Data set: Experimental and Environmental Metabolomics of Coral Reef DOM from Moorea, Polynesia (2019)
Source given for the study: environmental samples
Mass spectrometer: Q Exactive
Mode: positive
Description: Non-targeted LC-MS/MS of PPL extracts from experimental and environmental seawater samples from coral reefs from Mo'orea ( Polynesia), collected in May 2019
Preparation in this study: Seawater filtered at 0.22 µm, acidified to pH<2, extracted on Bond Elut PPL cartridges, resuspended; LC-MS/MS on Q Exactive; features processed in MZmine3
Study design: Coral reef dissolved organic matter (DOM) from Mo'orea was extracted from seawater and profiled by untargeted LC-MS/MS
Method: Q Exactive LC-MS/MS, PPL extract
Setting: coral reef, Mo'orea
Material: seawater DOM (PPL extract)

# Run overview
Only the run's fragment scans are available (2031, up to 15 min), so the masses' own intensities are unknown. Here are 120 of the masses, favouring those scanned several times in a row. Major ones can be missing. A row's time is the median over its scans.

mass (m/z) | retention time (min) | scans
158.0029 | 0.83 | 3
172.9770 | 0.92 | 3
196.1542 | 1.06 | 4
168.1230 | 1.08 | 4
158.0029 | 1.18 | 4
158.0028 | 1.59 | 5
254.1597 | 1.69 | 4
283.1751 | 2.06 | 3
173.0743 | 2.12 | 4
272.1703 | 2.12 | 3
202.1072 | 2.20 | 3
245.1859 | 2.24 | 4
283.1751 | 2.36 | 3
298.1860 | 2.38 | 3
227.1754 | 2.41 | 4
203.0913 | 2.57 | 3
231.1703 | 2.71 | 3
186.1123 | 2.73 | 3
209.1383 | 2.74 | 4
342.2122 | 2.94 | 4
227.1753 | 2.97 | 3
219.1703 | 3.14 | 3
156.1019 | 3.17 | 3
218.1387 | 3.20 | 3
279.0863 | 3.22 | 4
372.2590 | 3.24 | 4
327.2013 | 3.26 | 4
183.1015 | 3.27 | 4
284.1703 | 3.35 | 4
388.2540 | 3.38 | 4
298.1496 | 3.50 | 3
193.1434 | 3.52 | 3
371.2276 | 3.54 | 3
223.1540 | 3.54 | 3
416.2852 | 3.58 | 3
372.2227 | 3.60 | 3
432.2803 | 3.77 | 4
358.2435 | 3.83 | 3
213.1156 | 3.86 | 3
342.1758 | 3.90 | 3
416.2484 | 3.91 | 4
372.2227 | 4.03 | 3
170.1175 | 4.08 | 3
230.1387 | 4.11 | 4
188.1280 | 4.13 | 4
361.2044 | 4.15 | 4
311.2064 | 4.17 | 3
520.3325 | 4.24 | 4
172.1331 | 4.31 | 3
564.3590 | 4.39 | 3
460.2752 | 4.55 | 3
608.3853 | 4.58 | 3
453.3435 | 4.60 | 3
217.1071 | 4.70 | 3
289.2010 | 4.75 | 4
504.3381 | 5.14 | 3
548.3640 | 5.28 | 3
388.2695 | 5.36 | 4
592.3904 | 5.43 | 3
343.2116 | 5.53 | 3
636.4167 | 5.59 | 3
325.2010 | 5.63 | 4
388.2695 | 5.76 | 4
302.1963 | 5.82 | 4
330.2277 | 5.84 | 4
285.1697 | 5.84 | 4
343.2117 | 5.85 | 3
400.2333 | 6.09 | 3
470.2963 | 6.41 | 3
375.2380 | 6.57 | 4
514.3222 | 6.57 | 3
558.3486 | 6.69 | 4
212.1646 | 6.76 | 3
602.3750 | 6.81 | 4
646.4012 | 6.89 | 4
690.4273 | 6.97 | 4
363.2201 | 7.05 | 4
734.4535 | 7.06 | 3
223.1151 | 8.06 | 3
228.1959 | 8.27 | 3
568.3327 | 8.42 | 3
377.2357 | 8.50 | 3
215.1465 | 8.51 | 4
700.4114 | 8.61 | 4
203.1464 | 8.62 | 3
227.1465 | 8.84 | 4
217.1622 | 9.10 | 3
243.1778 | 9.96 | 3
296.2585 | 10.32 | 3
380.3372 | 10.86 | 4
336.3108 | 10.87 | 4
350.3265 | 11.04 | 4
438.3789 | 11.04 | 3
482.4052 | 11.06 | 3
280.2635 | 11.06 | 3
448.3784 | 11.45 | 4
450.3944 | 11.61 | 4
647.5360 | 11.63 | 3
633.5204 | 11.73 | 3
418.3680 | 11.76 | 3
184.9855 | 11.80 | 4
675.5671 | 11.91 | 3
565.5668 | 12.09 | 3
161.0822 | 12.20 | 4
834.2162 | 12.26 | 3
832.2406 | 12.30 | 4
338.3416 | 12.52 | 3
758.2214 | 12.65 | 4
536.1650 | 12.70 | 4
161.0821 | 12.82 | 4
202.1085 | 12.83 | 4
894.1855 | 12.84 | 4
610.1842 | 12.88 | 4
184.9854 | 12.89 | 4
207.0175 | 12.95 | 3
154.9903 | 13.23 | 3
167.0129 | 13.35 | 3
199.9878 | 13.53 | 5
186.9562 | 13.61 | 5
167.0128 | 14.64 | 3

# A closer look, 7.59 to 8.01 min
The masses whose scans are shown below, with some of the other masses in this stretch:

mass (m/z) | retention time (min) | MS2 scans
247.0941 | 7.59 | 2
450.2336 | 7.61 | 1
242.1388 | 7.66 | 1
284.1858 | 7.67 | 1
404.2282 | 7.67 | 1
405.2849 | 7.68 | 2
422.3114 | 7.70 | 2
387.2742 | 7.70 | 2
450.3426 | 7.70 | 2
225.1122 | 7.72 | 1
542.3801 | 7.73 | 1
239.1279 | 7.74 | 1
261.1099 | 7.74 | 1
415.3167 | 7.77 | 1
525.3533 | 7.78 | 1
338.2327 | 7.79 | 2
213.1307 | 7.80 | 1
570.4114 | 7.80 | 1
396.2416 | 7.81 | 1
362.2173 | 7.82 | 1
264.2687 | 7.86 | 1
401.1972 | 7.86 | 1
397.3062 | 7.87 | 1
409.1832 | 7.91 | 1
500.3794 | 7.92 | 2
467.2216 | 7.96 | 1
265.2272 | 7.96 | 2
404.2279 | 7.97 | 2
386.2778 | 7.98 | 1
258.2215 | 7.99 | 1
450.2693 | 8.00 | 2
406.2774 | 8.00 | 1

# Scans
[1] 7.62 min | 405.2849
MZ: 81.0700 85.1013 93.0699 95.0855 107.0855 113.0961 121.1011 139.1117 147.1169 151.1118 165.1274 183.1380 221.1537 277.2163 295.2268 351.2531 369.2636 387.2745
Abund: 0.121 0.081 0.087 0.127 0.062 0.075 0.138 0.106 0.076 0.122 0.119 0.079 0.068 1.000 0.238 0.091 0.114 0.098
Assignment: A weak lead: MG 18:1;O3, C21H40O7, [M+H]+.
Assigned peaks: 81.0700 C6H9+; 85.1013 C6H13+; 93.0699 C7H9+; 95.0855 C7H11+; 107.0855 C8H11+; 113.0961 C7H13O+; 121.1011 C9H13+; 139.1117 C9H15O+; 147.1169 C11H15+; 151.1118 C10H15O+; 165.1274 C11H17O+; 183.1380 C11H19O2+; 221.1537 C14H21O2+; 277.2163 C18H29O2+; 295.2268 C18H31O3+; 351.2531 C21H35O4+ loss of 3 H2O; 369.2636 C21H37O5+ loss of 2 H2O; 387.2745 C21H39O6+ loss of H2O

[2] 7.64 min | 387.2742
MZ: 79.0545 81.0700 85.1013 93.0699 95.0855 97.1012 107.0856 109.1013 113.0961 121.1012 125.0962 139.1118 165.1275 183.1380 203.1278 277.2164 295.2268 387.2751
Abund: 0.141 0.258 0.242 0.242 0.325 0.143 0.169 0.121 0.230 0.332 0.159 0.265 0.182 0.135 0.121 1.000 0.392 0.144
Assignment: Appears at about the same time as scan 1, and the two masses fit one molecule, C21H40O7, as [M+H]+ there and [M+H-H2O]+ here. The ion is then C21H39O6+.
Assigned peaks: 79.0545 C6H7+; 81.0700 C6H9+; 85.1013 C6H13+; 93.0699 C7H9+; 95.0855 C7H11+; 97.1012 C7H13+; 107.0856 C8H11+; 109.1013 C8H13+; 113.0961 C7H13O+; 121.1012 C9H13+; 125.0962 C8H13O+; 139.1118 C9H15O+; 165.1275 C11H17O+; 183.1380 C11H19O2+; 203.1278 C10H19O4+; 277.2164 C18H29O2+; 295.2268 C18H31O3+ loss of C3H8O3; 387.2751 C21H39O6+ precursor

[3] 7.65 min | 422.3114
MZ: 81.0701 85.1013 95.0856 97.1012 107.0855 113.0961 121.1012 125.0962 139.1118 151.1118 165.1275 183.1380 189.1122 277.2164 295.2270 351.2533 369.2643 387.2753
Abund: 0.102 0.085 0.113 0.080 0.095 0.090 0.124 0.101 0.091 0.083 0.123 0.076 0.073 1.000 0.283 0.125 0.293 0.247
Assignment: Comes out with scan 1, and the two masses fit one molecule, C21H40O7, as [M+H]+ there and [M+NH4]+ here. A weak lead: MG 18:1;O3, C21H40O7, [M+NH4]+.
Assigned peaks: 81.0701 C6H9+; 85.1013 C6H13+; 95.0856 C7H11+; 97.1012 C7H13+; 107.0855 C8H11+; 113.0961 C7H13O+; 121.1012 C9H13+; 125.0962 C8H13O+; 139.1118 C9H15O+; 151.1118 C10H15O+; 165.1275 C11H17O+; 183.1380 C11H19O2+; 189.1122 C9H17O4+; 277.2164 C18H29O2+; 295.2270 C18H31O3+; 351.2533 C21H35O4+; 369.2643 C21H37O5+ loss of 2 H2O + NH3; 387.2753 C21H39O6+ loss of H2O + NH3

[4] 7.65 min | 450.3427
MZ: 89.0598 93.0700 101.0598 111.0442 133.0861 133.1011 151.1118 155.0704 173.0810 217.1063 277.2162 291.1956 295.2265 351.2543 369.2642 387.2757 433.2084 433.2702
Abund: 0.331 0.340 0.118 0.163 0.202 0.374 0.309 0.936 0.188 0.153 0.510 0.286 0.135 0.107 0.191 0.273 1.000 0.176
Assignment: Best ion formula, uncertain: C23H48NO7+.
Assigned peaks: 89.0598 C4H9O2+; 93.0700 C7H9+; 101.0598 C5H9O2+; 111.0442 C6H7O2+; 133.0861 C6H13O3+; 133.1011 C10H13+; 151.1118 C10H15O+; 155.0704 C8H11O3+; 173.0810 C8H13O4+; 217.1063 C10H17O5+; 369.2642 C21H37O5+

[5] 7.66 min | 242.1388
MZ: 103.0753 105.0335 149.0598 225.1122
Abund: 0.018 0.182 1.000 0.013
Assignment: Tentatively 2-(2-methoxyethoxy)ethyl benzoate, COCCOCCOC(=O)c1ccccc1 (C12H16O4, [M+NH4]+). Class: Benzene and substituted derivatives.
Assigned peaks: 105.0335 C7H5O+; 149.0598 C9H9O2+
Possible structures for C12H16O4 [M+NH4]+ (probability): 2-(2-methoxyethoxy)ethyl benzoate, COCCOCCOC(=O)c1ccccc1, p=69%; other, p=31%

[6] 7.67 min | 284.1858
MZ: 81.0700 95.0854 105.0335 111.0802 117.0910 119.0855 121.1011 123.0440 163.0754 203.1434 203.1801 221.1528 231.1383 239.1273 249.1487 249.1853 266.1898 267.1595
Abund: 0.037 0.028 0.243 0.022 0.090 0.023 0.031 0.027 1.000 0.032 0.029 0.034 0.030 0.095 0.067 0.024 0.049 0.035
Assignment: Ion C15H26NO4+, likely [M+NH4]+ of C15H22O4; structure open.

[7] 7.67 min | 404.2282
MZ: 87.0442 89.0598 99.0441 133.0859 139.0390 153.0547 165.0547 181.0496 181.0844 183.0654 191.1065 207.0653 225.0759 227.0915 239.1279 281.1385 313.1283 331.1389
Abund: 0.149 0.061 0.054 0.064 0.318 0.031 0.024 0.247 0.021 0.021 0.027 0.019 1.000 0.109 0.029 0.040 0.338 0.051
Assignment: Best ion formula, uncertain: C19H34NO8+. This scan alone may not settle the call. Much of the strong signal is not assigned to this ion.

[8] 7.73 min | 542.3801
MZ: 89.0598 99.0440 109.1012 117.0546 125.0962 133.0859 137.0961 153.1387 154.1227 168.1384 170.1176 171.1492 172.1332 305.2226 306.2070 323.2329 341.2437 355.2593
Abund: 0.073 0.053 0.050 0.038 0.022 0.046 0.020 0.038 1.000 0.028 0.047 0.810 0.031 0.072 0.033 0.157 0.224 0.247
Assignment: Best ion formula, uncertain: C28H52N3O7+.
Assigned peaks: 99.0440 C5H7O2+; 109.1012 C8H13+; 154.1227 C9H16NO+; 170.1176 C9H16NO2+; 171.1492 C9H19N2O+; 305.2226 C18H29N2O2+; 323.2329 C18H31N2O3+; 341.2437 C18H33N2O4+; 355.2593 C19H35N2O4+

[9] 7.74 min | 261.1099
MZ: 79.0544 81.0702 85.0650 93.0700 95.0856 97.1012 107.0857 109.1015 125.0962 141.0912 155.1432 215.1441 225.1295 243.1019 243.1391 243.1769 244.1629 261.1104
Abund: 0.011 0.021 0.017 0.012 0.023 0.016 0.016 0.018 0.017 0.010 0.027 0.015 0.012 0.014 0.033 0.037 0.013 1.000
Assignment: Ion C13H18NaO4+, likely [M+Na]+ of C13H18O4; structure open. This scan alone may not settle the call.
Assigned peaks: 79.0544 C6H7+; 81.0702 C6H9+; 85.0650 C5H9O+; 93.0700 C7H9+; 95.0856 C7H11+; 97.1012 C7H13+; 107.0857 C8H11+; 109.1015 C8H13+; 125.0962 C8H13O+; 141.0912 C8H13O2+; 261.1104 C13H18NaO4+ precursor

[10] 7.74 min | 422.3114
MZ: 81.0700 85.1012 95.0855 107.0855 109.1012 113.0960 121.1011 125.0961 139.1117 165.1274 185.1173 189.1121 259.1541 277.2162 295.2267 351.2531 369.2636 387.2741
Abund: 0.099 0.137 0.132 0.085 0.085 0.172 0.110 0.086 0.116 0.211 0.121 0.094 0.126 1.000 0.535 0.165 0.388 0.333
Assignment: Comes out with scan 1, and together they fit one molecule, C21H40O7, as [M+H]+ there and [M+NH4]+ here. A weak lead: MG 18:1;O3, C21H40O7, [M+NH4]+.
Assigned peaks: 81.0700 C6H9+; 85.1012 C6H13+; 95.0855 C7H11+; 107.0855 C8H11+; 109.1012 C8H13+; 113.0960 C7H13O+; 121.1011 C9H13+; 125.0961 C8H13O+; 139.1117 C9H15O+; 165.1274 C11H17O+; 185.1173 C10H17O3+; 189.1121 C9H17O4+; 277.2162 C18H29O2+; 295.2267 C18H31O3+; 351.2531 C21H35O4+; 369.2636 C21H37O5+ loss of 2 H2O + NH3; 387.2741 C21H39O6+ loss of H2O + NH3

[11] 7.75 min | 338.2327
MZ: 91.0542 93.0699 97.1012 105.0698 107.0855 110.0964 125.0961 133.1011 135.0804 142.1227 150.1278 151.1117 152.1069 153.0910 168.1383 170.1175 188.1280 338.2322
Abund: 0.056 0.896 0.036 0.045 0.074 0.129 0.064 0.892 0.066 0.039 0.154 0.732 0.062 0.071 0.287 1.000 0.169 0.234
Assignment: Ion formula C19H32NO4+; adduct and structure open.
Assigned peaks: 91.0542 C7H7+; 93.0699 C7H9+; 105.0698 C8H9+; 107.0855 C8H11+; 110.0964 C7H12N+; 125.0961 C8H13O+; 133.1011 C10H13+; 135.0804 C9H11O+; 150.1278 C10H16N+; 151.1117 C10H15O+; 152.1069 C9H14NO+; 153.0910 C9H13O2+; 168.1383 C10H18NO+; 170.1175 C9H16NO2+; 188.1280 C9H18NO3+; 338.2322 C19H32NO4+ precursor

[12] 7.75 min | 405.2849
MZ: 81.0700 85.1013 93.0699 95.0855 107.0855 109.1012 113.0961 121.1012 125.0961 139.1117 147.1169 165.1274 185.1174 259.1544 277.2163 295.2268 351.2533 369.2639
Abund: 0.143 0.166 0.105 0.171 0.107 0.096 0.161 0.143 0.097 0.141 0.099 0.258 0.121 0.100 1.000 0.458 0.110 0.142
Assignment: A weak lead: MG 18:1;O3, C21H40O7, [M+H]+.
Assigned peaks: 81.0700 C6H9+; 85.1013 C6H13+; 93.0699 C7H9+; 95.0855 C7H11+; 107.0855 C8H11+; 109.1012 C8H13+; 113.0961 C7H13O+; 121.1012 C9H13+; 125.0961 C8H13O+; 139.1117 C9H15O+; 147.1169 C11H15+; 165.1274 C11H17O+; 185.1174 C10H17O3+; 259.1544 C13H23O5+; 277.2163 C18H29O2+; 295.2268 C18H31O3+; 351.2533 C21H35O4+ loss of 3 H2O; 369.2639 C21H37O5+ loss of 2 H2O

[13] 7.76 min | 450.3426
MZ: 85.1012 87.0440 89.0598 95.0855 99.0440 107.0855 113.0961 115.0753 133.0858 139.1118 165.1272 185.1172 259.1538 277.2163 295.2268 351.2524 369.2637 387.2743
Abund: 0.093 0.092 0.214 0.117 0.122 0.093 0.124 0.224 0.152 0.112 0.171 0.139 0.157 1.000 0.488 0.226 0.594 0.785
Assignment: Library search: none. Formula candidates: C23H48NO7+ 0.35. Fragments with one fitting formula: 165.1272 C11H17O+, 139.1118 C9H15O+, 133.0858 C6H13O3+, 115.0753 C6H11O2+, 113.0961 C7H13O+, 107.0855 C8H11+, 99.0440 C5H7O2+, 95.0855 C7H11+, 89.0598 C4H9O2+, 87.0440 C4H7O2+, 85.1012 C6H13+. Possible markers: 133.0858 (polyethylene glycol unit), 89.0598 (polyethylene glycol unit).

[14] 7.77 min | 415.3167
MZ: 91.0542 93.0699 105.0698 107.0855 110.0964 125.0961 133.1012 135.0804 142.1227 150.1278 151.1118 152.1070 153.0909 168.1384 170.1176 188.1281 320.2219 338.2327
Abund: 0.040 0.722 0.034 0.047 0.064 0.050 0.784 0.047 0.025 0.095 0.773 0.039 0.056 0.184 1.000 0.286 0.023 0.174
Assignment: Best ion formula, uncertain: C22H43N2O5+.
Assigned peaks: 93.0699 C7H9+; 107.0855 C8H11+; 110.0964 C7H12N+; 125.0961 C8H13O+; 133.1012 C10H13+; 135.0804 C9H11O+; 150.1278 C10H16N+; 151.1118 C10H15O+; 153.0909 C9H13O2+; 168.1384 C10H18NO+; 170.1176 C9H16NO2+; 188.1281 C9H18NO3+; 338.2327 C19H32NO4+
Possible structures (probability): Prostaglandin F2-alpha Ethanolamide, CCCCCC(O)C=CC1C(O)CC(O)C1CC=CCCCC(=O)NCCO as [M+NH4]+, p=4%; CC(CCC(=O)NO)OCCC1C2CCC(O2)C1CCOCCC1CCCC1 as [M+NH4]+, p=4%; CCC(CC)OC1C(NC(C)=O)C(NC(=O)OC(C)(C)C)CC(CC)(CC)C1O as [M+H]+, p=3%; other, p=89%

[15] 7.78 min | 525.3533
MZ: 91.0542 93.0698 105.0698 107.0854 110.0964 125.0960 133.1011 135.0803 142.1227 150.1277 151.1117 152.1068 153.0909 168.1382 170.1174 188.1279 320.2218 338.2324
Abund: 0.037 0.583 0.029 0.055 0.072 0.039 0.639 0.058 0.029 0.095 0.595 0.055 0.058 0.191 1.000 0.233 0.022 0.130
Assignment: Best ion formula, uncertain: C28H49N2O7+.
Assigned peaks: 93.0698 C7H9+; 107.0854 C8H11+; 110.0964 C7H12N+; 133.1011 C10H13+; 135.0803 C9H11O+; 150.1277 C10H16N+; 151.1117 C10H15O+; 152.1068 C9H14NO+; 153.0909 C9H13O2+; 168.1382 C10H18NO+; 170.1174 C9H16NO2+; 188.1279 C9H18NO3+; 338.2324 C19H32NO4+

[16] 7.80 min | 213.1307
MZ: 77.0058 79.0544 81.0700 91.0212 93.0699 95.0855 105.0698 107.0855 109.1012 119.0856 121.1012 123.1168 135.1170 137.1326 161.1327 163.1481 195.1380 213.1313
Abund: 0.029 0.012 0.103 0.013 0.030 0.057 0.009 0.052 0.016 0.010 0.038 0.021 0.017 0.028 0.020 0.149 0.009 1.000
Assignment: Ion formula C12H21OS+; adduct and structure open.
Assigned peaks: 77.0058 C2H5OS+; 79.0544 C6H7+; 81.0700 C6H9+; 91.0212 C3H7OS+; 93.0699 C7H9+; 95.0855 C7H11+; 105.0698 C8H9+; 107.0855 C8H11+; 109.1012 C8H13+; 119.0856 C9H11+; 121.1012 C9H13+ loss of C3H8OS; 123.1168 C9H15+ loss of C3H6OS; 135.1170 C10H15+ loss of C2H6OS; 137.1326 C10H17+ loss of C2H4OS; 161.1327 C12H17+; 163.1481 C12H19+ loss of H2OS; 213.1313 C12H21OS+ precursor

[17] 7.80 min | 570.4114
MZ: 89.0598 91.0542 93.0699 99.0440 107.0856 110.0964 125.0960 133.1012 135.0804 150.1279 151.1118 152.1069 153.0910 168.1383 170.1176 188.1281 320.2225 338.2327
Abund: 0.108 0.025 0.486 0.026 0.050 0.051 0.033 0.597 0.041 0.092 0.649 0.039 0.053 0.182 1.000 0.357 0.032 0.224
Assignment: Best ion formula, uncertain: C30H56N3O7+.
Assigned peaks: 93.0699 C7H9+; 107.0856 C8H11+; 110.0964 C7H12N+; 133.1012 C10H13+; 135.0804 C9H11O+; 150.1279 C10H16N+; 151.1118 C10H15O+; 153.0910 C9H13O2+; 168.1383 C10H18NO+; 170.1176 C9H16NO2+; 188.1281 C9H18NO3+; 338.2327 C19H32NO4+

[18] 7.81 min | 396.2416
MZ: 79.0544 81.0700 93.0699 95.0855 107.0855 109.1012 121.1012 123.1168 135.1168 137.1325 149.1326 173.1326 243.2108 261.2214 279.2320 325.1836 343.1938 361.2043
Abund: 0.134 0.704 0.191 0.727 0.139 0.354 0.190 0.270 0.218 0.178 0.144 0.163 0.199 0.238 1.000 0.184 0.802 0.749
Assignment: Ion C18H38NO6S+, likely [M+NH4]+ of C18H34O6S; structure open.
Assigned peaks: 79.0544 C6H7+; 81.0700 C6H9+; 93.0699 C7H9+; 95.0855 C7H11+; 107.0855 C8H11+; 109.1012 C8H13+; 121.1012 C9H13+; 123.1168 C9H15+; 135.1168 C10H15+; 137.1325 C10H17+; 149.1326 C11H17+; 173.1326 C13H17+; 325.1836 C18H29O3S+; 343.1938 C18H31O4S+ loss of 2 H2O + NH3; 361.2043 C18H33O5S+ loss of H2O + NH3
Possible structures for C18H34O6S [M+NH4]+ (probability): O=C(O)CCCCCCCC1OC1CCCCCCCCS(=O)(=O)O (in silico), p=6%; 9-(3-heptyloxiran-2-yl)-9-sulfononanoic acid, CCCCCCCC1OC1C(CCCCCCCC(=O)O)S(=O)(=O)O, p=5%; 8-(3-octyloxiran-2-yl)-8-sulfooctanoic acid, CCCCCCCCC1OC1C(CCCCCCC(=O)O)S(=O)(=O)O, p=3%; other, p=86%

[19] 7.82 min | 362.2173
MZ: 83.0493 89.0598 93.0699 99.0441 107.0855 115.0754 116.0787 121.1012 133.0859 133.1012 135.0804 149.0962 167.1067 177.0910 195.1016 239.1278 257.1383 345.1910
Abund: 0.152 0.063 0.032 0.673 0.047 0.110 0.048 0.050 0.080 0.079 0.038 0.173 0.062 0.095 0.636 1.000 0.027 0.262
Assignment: Best ion formula, uncertain: C17H32NO7+. Another ion of the same compound would help confirm this.
Assigned peaks: 83.0493 C5H7O+; 89.0598 C4H9O2+; 99.0441 C5H7O2+; 107.0855 C8H11+; 115.0754 C6H11O2+; 121.1012 C9H13+; 133.0859 C6H13O3+; 133.1012 C10H13+; 149.0962 C10H13O+; 167.1067 C10H15O2+; 177.0910 C11H13O2+; 195.1016 C11H15O3+; 345.1910 C17H29O7+ loss of NH3

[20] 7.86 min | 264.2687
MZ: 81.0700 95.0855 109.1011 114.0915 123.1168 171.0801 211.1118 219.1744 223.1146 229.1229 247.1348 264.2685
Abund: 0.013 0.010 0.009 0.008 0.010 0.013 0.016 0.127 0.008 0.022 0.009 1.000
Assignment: Ion formula C18H34N+; adduct and structure open. Another ion of the same compound would help confirm this.

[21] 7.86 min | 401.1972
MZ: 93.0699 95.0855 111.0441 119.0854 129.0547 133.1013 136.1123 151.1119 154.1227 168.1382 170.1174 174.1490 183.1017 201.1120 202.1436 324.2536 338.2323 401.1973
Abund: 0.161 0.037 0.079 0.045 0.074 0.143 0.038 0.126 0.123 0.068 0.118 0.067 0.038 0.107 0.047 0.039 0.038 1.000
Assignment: Elutes with scan 18, and the two masses fit one molecule, C18H34O6S, as [M+NH4]+ there and [M+Na]+ here. The ion is then C18H34NaO6S+.
Assigned peaks: 93.0699 C7H9+; 95.0855 C7H11+; 111.0441 C6H7O2+; 119.0854 C9H11+; 129.0547 C6H9O3+; 133.1013 C10H13+; 151.1119 C10H15O+; 183.1017 C10H15O3+; 201.1120 C10H17O4+; 401.1973 C18H34NaO6S+ precursor

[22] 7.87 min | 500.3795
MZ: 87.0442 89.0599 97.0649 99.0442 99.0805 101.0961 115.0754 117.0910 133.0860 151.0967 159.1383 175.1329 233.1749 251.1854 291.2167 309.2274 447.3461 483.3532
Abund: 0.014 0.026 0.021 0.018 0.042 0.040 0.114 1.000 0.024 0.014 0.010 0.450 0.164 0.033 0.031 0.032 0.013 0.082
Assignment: [M+NH4]+ of C24H50O9, probably PPG (8), CC(O)COC(C)COC(C)COC(C)COC(C)COC(C)COC(C)COC(C)CO. Class: Organooxygen compounds.
Assigned peaks: 99.0805 C6H11O+; 101.0961 C6H13O+; 115.0754 C6H11O2+; 117.0910 C6H13O2+; 175.1329 C9H19O3+; 233.1749 C12H25O4+; 483.3532 C24H51O9+ loss of NH3
Possible structures for C24H50O9 [M+NH4]+ (probability): PPG (8), CC(O)COC(C)COC(C)COC(C)COC(C)COC(C)COC(C)COC(C)CO, p=77%; OCCCOCCCOCCCOCCCOCCCOCCCOCCCOCCCO, p=5%; CC(O)COC(C)COC(C)COC(C)COCC(C)OCC(C)OCC(C)OCC(C)O, p=4%; other, p=14%

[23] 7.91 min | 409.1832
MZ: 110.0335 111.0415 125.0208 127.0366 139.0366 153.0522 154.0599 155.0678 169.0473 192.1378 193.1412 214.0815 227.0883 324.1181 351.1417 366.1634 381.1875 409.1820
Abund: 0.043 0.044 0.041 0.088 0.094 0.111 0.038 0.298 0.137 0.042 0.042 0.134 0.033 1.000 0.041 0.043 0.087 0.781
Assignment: Best ion formula, uncertain: C19H30NaO8+.
Assigned peaks: 111.0415 C4H8NaO2+; 125.0208 C4H6NaO3+; 127.0366 C4H8NaO3+; 139.0366 C5H8NaO3+; 153.0522 C6H10NaO3+; 155.0678 C6H12NaO3+; 169.0473 C6H10NaO4+; 324.1181 C14H21NaO7+•; 351.1417 C16H24NaO7+ loss of C3H6O; 381.1875 C18H30NaO7+ loss of CO; 409.1820 C19H30NaO8+ precursor

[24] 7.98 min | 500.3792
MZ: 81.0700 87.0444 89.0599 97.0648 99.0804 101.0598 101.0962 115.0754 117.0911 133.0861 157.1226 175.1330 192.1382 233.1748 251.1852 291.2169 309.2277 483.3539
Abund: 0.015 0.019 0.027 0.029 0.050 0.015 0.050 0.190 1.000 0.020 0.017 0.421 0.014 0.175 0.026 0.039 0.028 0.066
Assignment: [M+NH4]+ of C24H50O9, probably PPG (8), CC(O)COC(C)COC(C)COC(C)COC(C)COC(C)COC(C)COC(C)CO. Class: Organooxygen compounds.
Assigned peaks: 99.0804 C6H11O+; 101.0962 C6H13O+; 115.0754 C6H11O2+; 117.0911 C6H13O2+; 175.1330 C9H19O3+; 233.1748 C12H25O4+; 483.3539 C24H51O9+ loss of NH3
Possible structures for C24H50O9 [M+NH4]+ (probability): PPG (8), CC(O)COC(C)COC(C)COC(C)COC(C)COC(C)COC(C)COC(C)CO, p=77%; OCCCOCCCOCCCOCCCOCCCOCCCOCCCOCCCO, p=5%; CC(O)COC(C)COC(C)COC(C)COCC(C)OCC(C)OCC(C)OCC(C)O, p=4%; other, p=14%

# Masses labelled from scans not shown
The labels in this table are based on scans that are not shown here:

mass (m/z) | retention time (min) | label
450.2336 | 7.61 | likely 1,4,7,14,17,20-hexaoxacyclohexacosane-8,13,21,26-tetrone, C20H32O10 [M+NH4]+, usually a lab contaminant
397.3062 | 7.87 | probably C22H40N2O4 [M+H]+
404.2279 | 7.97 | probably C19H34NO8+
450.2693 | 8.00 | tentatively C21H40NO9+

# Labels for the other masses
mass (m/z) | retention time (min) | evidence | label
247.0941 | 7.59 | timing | probably [M+Na]+ of the molecule that gives 242.1388 (tentatively 2-(2-methoxyethoxy)ethyl benzoate), usually a lab contaminant
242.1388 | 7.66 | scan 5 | tentatively 2-(2-methoxyethoxy)ethyl benzoate, C12H16O4 [M+NH4]+, usually a lab contaminant
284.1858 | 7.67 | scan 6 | probably C15H22O4 [M+NH4]+
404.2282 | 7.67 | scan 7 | tentatively C19H34NO8+ (the spectrum may be mixed)
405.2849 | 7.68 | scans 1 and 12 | tentatively MG 18:1;O3, C21H40O7 [M+H]+
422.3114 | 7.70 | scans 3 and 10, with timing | probably [M+NH4]+ of the molecule that gives 405.2849 (tentatively MG 18:1;O3)
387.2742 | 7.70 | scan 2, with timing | probably [M+H-H2O]+ of the molecule that gives 405.2849 (tentatively MG 18:1;O3)
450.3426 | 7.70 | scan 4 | tentatively C23H48NO7+
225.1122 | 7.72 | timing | probably [M+H]+ of the molecule that gives 242.1388 (tentatively 2-(2-methoxyethoxy)ethyl benzoate), usually a lab contaminant
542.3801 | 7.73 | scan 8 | tentatively C28H52N3O7+
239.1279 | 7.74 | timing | probably [M+H]+ of the molecule that gives 261.1099 (C13H18O4)
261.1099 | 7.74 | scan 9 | probably C13H18O4 [M+Na]+
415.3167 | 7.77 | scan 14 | tentatively C22H43N2O5+
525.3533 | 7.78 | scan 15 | tentatively C28H49N2O7+
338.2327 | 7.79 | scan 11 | C19H32NO4+
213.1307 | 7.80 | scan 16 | C12H21OS+
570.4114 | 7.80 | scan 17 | tentatively C30H56N3O7+
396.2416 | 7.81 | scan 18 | probably C18H34O6S [M+NH4]+
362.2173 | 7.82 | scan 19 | tentatively C17H32NO7+
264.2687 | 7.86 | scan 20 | probably C18H34N+
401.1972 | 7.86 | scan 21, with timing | probably [M+Na]+ of the molecule that gives 396.2416 (C18H34O6S)
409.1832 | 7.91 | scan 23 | tentatively C19H30NaO8+
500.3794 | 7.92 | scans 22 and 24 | likely PPG (8), C24H50O9 [M+NH4]+, usually a lab contaminant
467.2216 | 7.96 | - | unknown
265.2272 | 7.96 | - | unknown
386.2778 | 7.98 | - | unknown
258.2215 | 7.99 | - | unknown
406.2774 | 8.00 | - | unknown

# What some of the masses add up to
- At 7.66 min, 3 masses probably come from one molecule, tentatively 2-(2-methoxyethoxy)ethyl benzoate (C12H16O4), usually a lab contaminant: 242.1388 [M+NH4]+, 225.1122 [M+H]+ and 247.0941 [M+Na]+.
- At 7.68 min, 3 masses probably come from one molecule, tentatively MG 18:1;O3 (C21H40O7): 405.2849 [M+H]+, 422.3114 [M+NH4]+ and 387.2742 [M+H-H2O]+.
- At 7.74 min, 2 masses probably come from one molecule, C13H18O4: 261.1099 [M+Na]+ and 239.1279 [M+H]+.
- At 7.81 min, 2 masses probably come from one molecule, C18H34O6S: 396.2416 [M+NH4]+ and 401.1972 [M+Na]+.